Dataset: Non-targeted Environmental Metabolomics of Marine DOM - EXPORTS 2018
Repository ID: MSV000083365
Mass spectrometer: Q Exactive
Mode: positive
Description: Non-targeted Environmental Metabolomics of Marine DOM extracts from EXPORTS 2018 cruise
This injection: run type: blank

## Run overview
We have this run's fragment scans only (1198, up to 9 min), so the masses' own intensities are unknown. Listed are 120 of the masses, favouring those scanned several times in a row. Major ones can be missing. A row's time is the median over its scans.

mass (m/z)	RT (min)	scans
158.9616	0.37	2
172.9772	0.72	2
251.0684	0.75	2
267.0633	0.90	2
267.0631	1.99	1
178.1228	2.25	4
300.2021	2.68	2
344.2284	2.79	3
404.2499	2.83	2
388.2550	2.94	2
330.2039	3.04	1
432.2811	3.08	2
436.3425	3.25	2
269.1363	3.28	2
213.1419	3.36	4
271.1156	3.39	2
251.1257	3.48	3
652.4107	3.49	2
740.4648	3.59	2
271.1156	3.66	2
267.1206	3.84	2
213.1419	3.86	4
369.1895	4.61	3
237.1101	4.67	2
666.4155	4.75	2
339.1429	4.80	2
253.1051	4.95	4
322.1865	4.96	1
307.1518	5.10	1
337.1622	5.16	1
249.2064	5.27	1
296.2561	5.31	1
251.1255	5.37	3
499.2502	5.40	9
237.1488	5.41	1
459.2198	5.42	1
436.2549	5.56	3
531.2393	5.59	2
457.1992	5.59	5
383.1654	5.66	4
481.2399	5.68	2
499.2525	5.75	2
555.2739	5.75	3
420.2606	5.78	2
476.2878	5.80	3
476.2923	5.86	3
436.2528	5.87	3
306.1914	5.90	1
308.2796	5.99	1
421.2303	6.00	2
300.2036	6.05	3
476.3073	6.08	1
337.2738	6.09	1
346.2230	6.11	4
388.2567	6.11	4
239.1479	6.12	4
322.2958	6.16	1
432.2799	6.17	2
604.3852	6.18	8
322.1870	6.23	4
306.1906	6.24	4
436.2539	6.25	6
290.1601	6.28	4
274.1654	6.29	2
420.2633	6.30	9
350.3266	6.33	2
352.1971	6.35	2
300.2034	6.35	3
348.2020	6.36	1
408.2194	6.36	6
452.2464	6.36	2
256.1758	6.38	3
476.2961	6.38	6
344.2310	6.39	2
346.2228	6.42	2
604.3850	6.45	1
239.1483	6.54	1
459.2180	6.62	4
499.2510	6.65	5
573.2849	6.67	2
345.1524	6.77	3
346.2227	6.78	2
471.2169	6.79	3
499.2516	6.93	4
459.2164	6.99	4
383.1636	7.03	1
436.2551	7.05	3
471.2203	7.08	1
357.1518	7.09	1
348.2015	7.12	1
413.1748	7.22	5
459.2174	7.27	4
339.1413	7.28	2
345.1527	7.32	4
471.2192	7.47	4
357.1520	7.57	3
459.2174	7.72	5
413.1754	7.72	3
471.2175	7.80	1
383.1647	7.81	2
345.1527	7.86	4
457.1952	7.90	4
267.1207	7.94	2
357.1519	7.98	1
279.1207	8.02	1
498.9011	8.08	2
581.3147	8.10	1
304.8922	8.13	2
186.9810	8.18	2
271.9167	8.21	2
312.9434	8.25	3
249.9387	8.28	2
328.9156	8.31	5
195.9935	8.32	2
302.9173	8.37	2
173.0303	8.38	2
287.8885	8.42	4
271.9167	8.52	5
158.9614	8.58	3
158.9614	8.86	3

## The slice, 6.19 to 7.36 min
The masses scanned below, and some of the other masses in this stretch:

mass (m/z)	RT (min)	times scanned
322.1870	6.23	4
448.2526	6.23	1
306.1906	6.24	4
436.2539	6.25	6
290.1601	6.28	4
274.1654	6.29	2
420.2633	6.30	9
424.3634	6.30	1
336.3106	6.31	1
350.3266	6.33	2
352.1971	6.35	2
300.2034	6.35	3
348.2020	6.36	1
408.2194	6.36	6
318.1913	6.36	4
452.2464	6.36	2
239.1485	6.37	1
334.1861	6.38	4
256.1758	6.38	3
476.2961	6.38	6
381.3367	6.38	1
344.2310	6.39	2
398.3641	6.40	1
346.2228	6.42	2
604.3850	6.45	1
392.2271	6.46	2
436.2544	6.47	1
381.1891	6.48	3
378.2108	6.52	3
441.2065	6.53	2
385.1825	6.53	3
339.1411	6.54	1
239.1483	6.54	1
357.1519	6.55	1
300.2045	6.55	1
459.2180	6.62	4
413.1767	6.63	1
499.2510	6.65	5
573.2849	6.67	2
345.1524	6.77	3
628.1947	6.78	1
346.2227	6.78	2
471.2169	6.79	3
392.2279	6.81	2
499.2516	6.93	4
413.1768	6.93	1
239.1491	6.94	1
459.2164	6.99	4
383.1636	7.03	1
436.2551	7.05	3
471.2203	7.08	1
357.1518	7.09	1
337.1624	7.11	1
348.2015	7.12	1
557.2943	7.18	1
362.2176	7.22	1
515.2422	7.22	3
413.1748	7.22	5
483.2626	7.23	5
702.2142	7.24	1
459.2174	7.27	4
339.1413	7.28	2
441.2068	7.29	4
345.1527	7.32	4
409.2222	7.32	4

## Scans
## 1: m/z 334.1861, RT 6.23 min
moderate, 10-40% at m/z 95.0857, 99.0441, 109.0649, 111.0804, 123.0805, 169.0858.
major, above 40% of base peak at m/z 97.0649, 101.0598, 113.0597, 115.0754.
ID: Ion C15H28NO7+, likely [M+NH4]+ of C15H24O7; structure open.

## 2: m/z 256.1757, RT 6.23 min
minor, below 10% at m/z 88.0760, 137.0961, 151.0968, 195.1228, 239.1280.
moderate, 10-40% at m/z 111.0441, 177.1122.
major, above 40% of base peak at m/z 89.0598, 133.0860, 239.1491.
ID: Mass differences fit NH3 to 239.1491. [M+NH4]+ of C10H22O6; best candidate, uncertain: pentaethylene glycol, OCCOCCOCCOCCOCCO.
Candidates for C10H22O6 [M+NH4]+, with the chance of each:
pentaethylene glycol, OCCOCCOCCOCCOCCO 59%
not listed 41%

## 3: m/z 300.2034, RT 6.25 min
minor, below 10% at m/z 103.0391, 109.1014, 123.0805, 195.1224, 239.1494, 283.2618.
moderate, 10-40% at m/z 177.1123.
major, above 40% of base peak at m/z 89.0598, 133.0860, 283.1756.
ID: Hexaethylene glycol, OCCOCCOCCOCCOCCOCCO; C12H26O7, [M+NH4]+. No standard was run. Likely class: Organooxygen compounds.
Candidates for C12H26O7 [M+NH4]+, with the chance of each:
Hexaethylene glycol, OCCOCCOCCOCCOCCOCCO 91%
not listed 9%

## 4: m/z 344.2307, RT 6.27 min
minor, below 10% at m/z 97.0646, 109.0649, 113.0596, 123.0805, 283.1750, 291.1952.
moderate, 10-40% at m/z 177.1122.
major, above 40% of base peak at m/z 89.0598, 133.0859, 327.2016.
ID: Low-mass fragments fit 133.0859 C6H13O3+, 113.0596 C6H9O2+, 109.0649 C7H9O+, 89.0598 C4H9O2+.

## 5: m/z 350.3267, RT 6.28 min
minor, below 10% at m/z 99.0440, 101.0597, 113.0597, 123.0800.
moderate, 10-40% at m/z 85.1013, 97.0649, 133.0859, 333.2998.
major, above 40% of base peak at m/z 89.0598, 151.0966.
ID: Mass differences fit NH3 to 333.2998. Tentatively 2-[2-(2-tridecoxyethoxy)ethoxy]ethanol, CCCCCCCCCCCCCOCCOCCOCCO or a related isomer (C19H40O4, [M+NH4]+). Likely class: Organooxygen compounds.

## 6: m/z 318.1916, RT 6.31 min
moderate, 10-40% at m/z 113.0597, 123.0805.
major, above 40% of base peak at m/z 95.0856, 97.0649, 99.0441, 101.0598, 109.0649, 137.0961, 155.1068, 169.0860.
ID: Composition C15H28NO6+; not identified further.

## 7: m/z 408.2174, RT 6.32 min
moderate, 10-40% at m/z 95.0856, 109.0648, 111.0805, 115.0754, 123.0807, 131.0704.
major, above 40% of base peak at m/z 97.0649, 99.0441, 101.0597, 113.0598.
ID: Level 4: C25H30NO4+.

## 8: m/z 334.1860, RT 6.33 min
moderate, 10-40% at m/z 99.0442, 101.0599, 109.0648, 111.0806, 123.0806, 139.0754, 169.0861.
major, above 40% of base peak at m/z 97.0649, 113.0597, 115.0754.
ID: Ion C15H28NO7+, likely [M+NH4]+ of C15H24O7; structure open.

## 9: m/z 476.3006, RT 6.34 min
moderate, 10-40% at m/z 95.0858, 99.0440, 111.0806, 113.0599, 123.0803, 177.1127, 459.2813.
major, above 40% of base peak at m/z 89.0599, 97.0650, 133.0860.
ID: Ion formula probably C27H42NO6+. This spectrum alone may not be enough to confirm it.

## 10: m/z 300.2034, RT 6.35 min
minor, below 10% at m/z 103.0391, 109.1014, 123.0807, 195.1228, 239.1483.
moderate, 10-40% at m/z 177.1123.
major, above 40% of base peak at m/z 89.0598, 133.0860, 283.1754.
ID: Hexaethylene glycol, OCCOCCOCCOCCOCCOCCO; C12H26O7, [M+NH4]+. No standard was run.
Candidates for C12H26O7 [M+NH4]+, with the chance of each:
Hexaethylene glycol, OCCOCCOCCOCCOCCOCCO 91%
not listed 9%

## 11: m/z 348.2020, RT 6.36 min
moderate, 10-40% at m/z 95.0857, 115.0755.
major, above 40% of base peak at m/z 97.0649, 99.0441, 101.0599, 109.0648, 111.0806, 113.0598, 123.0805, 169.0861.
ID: Ion C16H30NO7+, likely [M+NH4]+ of C16H26O7; structure open.

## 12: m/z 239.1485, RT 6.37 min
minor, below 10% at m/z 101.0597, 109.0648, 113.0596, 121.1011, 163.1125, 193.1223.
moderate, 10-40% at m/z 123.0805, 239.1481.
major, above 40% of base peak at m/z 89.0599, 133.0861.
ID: Elutes with scan 2, and the two masses fit one molecule, C10H22O6, as [M+NH4]+ there and [M+H]+ here. [M+H]+ of C10H22O6; best candidate, uncertain: pentaethylene glycol, OCCOCCOCCOCCOCCO.
Candidates for C10H22O6 [M+H]+, with the chance of each:
pentaethylene glycol, OCCOCCOCCOCCOCCO 60%
not listed 40%

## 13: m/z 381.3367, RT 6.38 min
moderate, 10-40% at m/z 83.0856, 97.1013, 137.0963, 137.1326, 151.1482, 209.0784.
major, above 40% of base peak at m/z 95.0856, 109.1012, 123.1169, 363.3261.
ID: Level 3: related to FA 22:1, with +C2H2O (+42.0106 Da). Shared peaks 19, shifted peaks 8. That gives C24H44O3 ([M+H]+). The link is tentative.

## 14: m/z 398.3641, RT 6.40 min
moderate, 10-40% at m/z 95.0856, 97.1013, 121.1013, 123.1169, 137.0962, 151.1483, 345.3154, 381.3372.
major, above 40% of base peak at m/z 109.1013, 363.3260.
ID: Appears at about the same time as scan 13, and the two masses fit one molecule, C24H44O3, as [M+H]+ there and [M+NH4]+ here. The ion is then C24H48NO3+.

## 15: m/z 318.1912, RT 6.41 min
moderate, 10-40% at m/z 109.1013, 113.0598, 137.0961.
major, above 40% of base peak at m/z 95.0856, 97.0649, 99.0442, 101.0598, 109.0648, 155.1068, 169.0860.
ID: Composition C15H28NO6+; not identified further.

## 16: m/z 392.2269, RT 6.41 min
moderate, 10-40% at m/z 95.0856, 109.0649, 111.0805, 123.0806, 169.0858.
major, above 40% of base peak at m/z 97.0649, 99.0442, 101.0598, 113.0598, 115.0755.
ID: Ion formula probably C18H34NO8+.

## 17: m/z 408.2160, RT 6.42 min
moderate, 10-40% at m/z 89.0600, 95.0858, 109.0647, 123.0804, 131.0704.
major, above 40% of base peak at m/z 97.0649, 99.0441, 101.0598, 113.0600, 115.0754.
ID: Low-mass fragments fit 115.0754 C6H11O2+, 113.0600 C6H9O2+, 101.0598 C5H9O2+, 99.0441 C5H7O2+, 97.0649 C6H9O+.

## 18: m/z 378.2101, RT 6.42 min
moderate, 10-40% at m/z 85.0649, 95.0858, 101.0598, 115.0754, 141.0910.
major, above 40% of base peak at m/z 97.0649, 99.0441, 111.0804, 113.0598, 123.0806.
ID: Formula C21H31NO3S ([M+H]+), rings plus double bonds: 7. No structure assigned.

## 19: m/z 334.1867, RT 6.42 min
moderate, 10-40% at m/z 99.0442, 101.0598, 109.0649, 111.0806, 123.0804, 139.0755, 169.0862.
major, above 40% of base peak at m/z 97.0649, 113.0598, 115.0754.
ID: Ion C15H28NO7+, likely [M+NH4]+ of C15H24O7; structure open.

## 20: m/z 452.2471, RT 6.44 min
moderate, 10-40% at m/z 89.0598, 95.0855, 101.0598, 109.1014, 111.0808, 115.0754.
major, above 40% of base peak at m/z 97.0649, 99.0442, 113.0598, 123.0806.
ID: Ion C20H38NO10+, likely [M+NH4]+ of C20H34O10; structure open.

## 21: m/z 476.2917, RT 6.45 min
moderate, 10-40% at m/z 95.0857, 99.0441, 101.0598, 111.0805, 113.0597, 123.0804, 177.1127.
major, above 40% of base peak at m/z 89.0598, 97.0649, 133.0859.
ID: Low-mass fragments fit 133.0859 C6H13O3+, 113.0597 C6H9O2+, 99.0441 C5H7O2+, 97.0649 C6H9O+, 89.0598 C4H9O2+.

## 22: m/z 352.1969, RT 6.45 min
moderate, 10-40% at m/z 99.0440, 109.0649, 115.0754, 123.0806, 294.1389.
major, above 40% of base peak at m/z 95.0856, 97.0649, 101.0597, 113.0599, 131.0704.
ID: Ion C15H30NO8+, likely [M+NH4]+ of C15H26O8; structure open.

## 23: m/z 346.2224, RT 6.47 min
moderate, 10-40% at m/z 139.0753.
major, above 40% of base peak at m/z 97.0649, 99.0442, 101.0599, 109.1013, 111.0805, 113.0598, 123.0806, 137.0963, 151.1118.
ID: Ion C17H32NO6+, likely [M+NH4]+ of C17H28O6; structure open.

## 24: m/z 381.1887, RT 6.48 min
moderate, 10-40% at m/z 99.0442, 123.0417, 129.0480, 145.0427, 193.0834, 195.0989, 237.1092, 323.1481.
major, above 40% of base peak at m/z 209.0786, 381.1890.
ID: Ion C18H30NaO7+, likely [M+Na]+ of C18H30O7; structure open.

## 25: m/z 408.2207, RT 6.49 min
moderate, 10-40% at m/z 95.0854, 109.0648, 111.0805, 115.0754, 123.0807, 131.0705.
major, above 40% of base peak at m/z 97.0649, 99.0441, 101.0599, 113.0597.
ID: Formula C22H33NO4S ([M+H]+), rings plus double bonds: 7. No structure assigned.

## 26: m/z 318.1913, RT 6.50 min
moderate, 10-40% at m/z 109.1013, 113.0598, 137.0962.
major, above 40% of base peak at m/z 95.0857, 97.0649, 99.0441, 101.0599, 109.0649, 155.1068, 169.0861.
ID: Ion C15H28NO6+, likely [M+NH4]+ of C15H24O6; structure open.

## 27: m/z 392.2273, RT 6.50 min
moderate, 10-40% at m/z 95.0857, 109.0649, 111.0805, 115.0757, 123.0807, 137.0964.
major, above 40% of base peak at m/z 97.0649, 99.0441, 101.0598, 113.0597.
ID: Ion C18H34NO8+, likely [M+NH4]+ of C18H30O8; structure open.
Candidates for C18H30O8 [M+NH4]+, with the chance of each:
CC(OCC1CO1)C(OCC1CO1)C(OCC1CO1)C(C)OCC1CO1 7%
C(OCC(COCC1CO1)C(COCC1CO1)COCC1CO1)C1CO1 4%
not listed 89%

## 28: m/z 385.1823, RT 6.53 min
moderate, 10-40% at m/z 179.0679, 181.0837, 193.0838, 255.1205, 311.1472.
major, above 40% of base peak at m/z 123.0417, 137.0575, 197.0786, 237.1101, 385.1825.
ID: Ion formula probably C17H30NaO8+.

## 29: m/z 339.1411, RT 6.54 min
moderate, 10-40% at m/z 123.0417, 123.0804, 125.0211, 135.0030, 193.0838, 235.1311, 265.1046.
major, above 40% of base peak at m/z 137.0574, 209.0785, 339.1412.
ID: Mass differences fit C6H10O4 to 193.0838. Ion C15H24NaO7+, likely [M+Na]+ of C15H24O7; structure open.

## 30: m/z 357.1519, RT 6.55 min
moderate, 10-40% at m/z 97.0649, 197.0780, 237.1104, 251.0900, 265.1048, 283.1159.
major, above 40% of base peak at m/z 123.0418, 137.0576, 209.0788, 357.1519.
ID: Ion C15H26NaO8+, likely [M+Na]+ of C15H26O8; structure open.

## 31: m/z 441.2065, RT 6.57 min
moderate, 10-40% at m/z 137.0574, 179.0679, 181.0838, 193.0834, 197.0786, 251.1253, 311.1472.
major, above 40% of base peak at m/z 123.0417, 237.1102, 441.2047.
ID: Reads as magnesium adduct ion (MgC17H34N2O8Na+).

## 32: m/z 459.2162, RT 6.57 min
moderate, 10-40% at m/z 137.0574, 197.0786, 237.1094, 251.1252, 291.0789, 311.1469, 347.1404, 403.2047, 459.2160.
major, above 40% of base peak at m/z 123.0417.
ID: Unknown.

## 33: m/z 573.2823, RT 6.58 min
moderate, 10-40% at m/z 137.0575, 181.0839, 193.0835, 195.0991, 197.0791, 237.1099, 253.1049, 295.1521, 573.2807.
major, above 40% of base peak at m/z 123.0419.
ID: Formula candidates: C33H42NaO7+ 0.26.

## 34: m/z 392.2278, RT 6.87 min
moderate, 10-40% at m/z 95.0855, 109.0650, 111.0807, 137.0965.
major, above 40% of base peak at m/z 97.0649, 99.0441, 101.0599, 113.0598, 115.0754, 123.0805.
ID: Ion C18H34NO8+, likely [M+NH4]+ of C18H30O8; structure open.
Candidates for C18H30O8 [M+NH4]+, with the chance of each:
CC(OCC1CO1)C(OCC1CO1)C(OCC1CO1)C(C)OCC1CO1 7%
C(OCC(COCC1CO1)C(COCC1CO1)COCC1CO1)C1CO1 4%
not listed 89%

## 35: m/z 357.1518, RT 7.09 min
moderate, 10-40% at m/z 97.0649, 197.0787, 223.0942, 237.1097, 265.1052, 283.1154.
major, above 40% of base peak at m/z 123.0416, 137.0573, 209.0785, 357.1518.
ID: Ion C15H26NaO8+, likely [M+Na]+ of C15H26O8; structure open.

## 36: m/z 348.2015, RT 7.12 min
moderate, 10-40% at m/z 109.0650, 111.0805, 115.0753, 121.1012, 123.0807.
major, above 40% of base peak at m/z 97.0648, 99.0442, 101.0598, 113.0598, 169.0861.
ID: Ion C16H30NO7+, likely [M+NH4]+ of C16H26O7; structure open.

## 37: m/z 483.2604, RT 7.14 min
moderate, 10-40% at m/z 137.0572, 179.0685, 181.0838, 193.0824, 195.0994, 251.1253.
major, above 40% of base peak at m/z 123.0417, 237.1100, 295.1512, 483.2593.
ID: Unassigned.

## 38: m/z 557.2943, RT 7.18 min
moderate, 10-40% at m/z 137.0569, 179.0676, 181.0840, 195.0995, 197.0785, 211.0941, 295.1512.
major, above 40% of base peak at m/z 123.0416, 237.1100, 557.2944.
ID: Unassigned.

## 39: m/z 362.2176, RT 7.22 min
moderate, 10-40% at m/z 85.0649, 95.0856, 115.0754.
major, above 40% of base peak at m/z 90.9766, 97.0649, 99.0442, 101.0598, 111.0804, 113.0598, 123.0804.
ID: Ion C17H32NO7+, likely [M+NH4]+ of C17H28O7; structure open.

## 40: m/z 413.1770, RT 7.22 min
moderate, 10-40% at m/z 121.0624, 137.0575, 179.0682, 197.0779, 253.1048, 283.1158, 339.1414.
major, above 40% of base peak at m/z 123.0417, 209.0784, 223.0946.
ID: Ion C18H30NaO9+, likely [M+Na]+ of C18H30O9; structure open.

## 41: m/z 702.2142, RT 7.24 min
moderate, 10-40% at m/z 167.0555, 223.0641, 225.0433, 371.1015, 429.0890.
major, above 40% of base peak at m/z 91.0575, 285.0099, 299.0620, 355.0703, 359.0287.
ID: Likely siloxane background ion.

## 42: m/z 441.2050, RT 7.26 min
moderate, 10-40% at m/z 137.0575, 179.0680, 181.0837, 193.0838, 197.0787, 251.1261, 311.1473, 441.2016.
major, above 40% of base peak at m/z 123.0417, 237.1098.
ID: Reads as magnesium adduct ion (MgC17H34N2O8Na+).

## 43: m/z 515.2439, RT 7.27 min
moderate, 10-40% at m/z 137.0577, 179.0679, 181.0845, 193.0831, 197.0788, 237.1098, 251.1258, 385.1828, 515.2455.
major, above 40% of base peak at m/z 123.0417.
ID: Ion C23H40NaO11+, likely [M+Na]+ of C23H40O11; structure open.

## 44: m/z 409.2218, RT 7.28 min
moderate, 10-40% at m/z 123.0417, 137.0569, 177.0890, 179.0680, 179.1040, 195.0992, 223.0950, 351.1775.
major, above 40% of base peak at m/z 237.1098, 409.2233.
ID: Not annotated.

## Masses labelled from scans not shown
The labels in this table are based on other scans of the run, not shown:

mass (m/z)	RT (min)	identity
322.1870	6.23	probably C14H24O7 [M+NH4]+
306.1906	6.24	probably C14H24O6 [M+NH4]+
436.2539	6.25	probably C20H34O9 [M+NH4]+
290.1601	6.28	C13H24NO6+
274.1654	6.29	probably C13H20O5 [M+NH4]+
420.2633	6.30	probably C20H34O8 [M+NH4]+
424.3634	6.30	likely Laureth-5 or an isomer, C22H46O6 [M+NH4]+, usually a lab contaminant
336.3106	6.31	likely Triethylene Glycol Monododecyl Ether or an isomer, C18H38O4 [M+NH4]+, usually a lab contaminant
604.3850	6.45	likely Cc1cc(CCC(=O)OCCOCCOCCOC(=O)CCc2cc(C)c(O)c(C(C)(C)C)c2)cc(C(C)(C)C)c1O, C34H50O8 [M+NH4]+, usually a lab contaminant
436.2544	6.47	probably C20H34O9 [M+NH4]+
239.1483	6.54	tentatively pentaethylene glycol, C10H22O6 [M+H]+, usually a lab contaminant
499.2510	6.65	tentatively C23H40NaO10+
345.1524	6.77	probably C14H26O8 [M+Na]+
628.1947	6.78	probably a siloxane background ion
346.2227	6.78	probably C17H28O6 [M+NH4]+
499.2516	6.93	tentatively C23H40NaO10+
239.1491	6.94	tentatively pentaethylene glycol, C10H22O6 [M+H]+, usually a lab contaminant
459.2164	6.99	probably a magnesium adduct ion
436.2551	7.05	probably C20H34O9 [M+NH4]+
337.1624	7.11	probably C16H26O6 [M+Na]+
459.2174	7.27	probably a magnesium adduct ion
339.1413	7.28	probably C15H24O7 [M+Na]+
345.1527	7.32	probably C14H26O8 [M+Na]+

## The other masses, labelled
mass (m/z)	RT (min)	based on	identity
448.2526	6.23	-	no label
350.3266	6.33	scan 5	tentatively 2-[2-(2-tridecoxyethoxy)ethoxy]ethanol or an isomer, C19H40O4 [M+NH4]+, usually a lab contaminant
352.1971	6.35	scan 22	probably C15H26O8 [M+NH4]+
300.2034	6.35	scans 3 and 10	Hexaethylene glycol, C12H26O7 [M+NH4]+, usually a lab contaminant
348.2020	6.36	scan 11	probably C16H26O7 [M+NH4]+
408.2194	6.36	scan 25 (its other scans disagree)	probably C22H33NO4S [M+H]+
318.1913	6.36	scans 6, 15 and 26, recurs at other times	probably C15H24O6 [M+NH4]+ (perhaps background, or a peak's tail)
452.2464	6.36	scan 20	probably C20H34O10 [M+NH4]+
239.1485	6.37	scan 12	tentatively pentaethylene glycol, C10H22O6 [M+H]+, usually a lab contaminant
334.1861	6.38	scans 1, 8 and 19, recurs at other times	probably C15H24O7 [M+NH4]+ (perhaps background, or a peak's tail)
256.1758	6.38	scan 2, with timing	probably [M+NH4]+ of the molecule that gives 239.1485 (tentatively pentaethylene glycol), usually a lab contaminant
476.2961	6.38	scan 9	tentatively C27H42NO6+
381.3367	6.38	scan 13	probably C24H44O3 [M+H]+
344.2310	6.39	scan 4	no label
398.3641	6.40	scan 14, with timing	probably [M+NH4]+ of the molecule that gives 381.3367 (C24H44O3)
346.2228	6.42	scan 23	probably C17H28O6 [M+NH4]+
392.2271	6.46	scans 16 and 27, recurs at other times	probably C18H30O8 [M+NH4]+ (perhaps background, or a peak's tail)
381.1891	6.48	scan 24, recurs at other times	probably C18H30O7 [M+Na]+ (perhaps background, or a peak's tail)
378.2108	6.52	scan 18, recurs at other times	probably C21H31NO3S [M+H]+ (perhaps background, or a peak's tail)
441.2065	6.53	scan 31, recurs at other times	probably a magnesium adduct ion (perhaps background, or a peak's tail)
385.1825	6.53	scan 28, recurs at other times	tentatively C17H30NaO8+ (perhaps background, or a peak's tail)
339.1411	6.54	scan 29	probably C15H24O7 [M+Na]+
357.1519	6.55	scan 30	probably C15H26O8 [M+Na]+
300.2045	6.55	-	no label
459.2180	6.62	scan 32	no label
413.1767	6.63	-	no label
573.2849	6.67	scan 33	no label
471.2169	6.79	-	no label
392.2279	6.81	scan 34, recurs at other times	probably C18H30O8 [M+NH4]+ (perhaps background, or a peak's tail)
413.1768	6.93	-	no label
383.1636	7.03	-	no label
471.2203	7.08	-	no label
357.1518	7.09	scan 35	probably C15H26O8 [M+Na]+
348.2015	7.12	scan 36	probably C16H26O7 [M+NH4]+
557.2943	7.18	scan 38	no label
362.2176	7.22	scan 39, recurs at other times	probably C17H28O7 [M+NH4]+ (perhaps background, or a peak's tail)
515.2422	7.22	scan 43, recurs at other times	probably C23H40O11 [M+Na]+ (perhaps background, or a peak's tail)
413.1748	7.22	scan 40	probably C18H30O9 [M+Na]+
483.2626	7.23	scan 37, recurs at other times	no label (perhaps background, or a peak's tail)
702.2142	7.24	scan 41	probably a siloxane background ion
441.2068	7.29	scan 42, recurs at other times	probably a magnesium adduct ion (perhaps background, or a peak's tail)
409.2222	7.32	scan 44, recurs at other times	no label (perhaps background, or a peak's tail)

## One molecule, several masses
- At 6.37 min, 2 masses probably come from one molecule, tentatively pentaethylene glycol (C10H22O6), usually a lab contaminant: 239.1485 [M+H]+ and 256.1758 [M+NH4]+.
- At 6.38 min, 2 masses probably come from one molecule, C24H44O3: 381.3367 [M+H]+ and 398.3641 [M+NH4]+.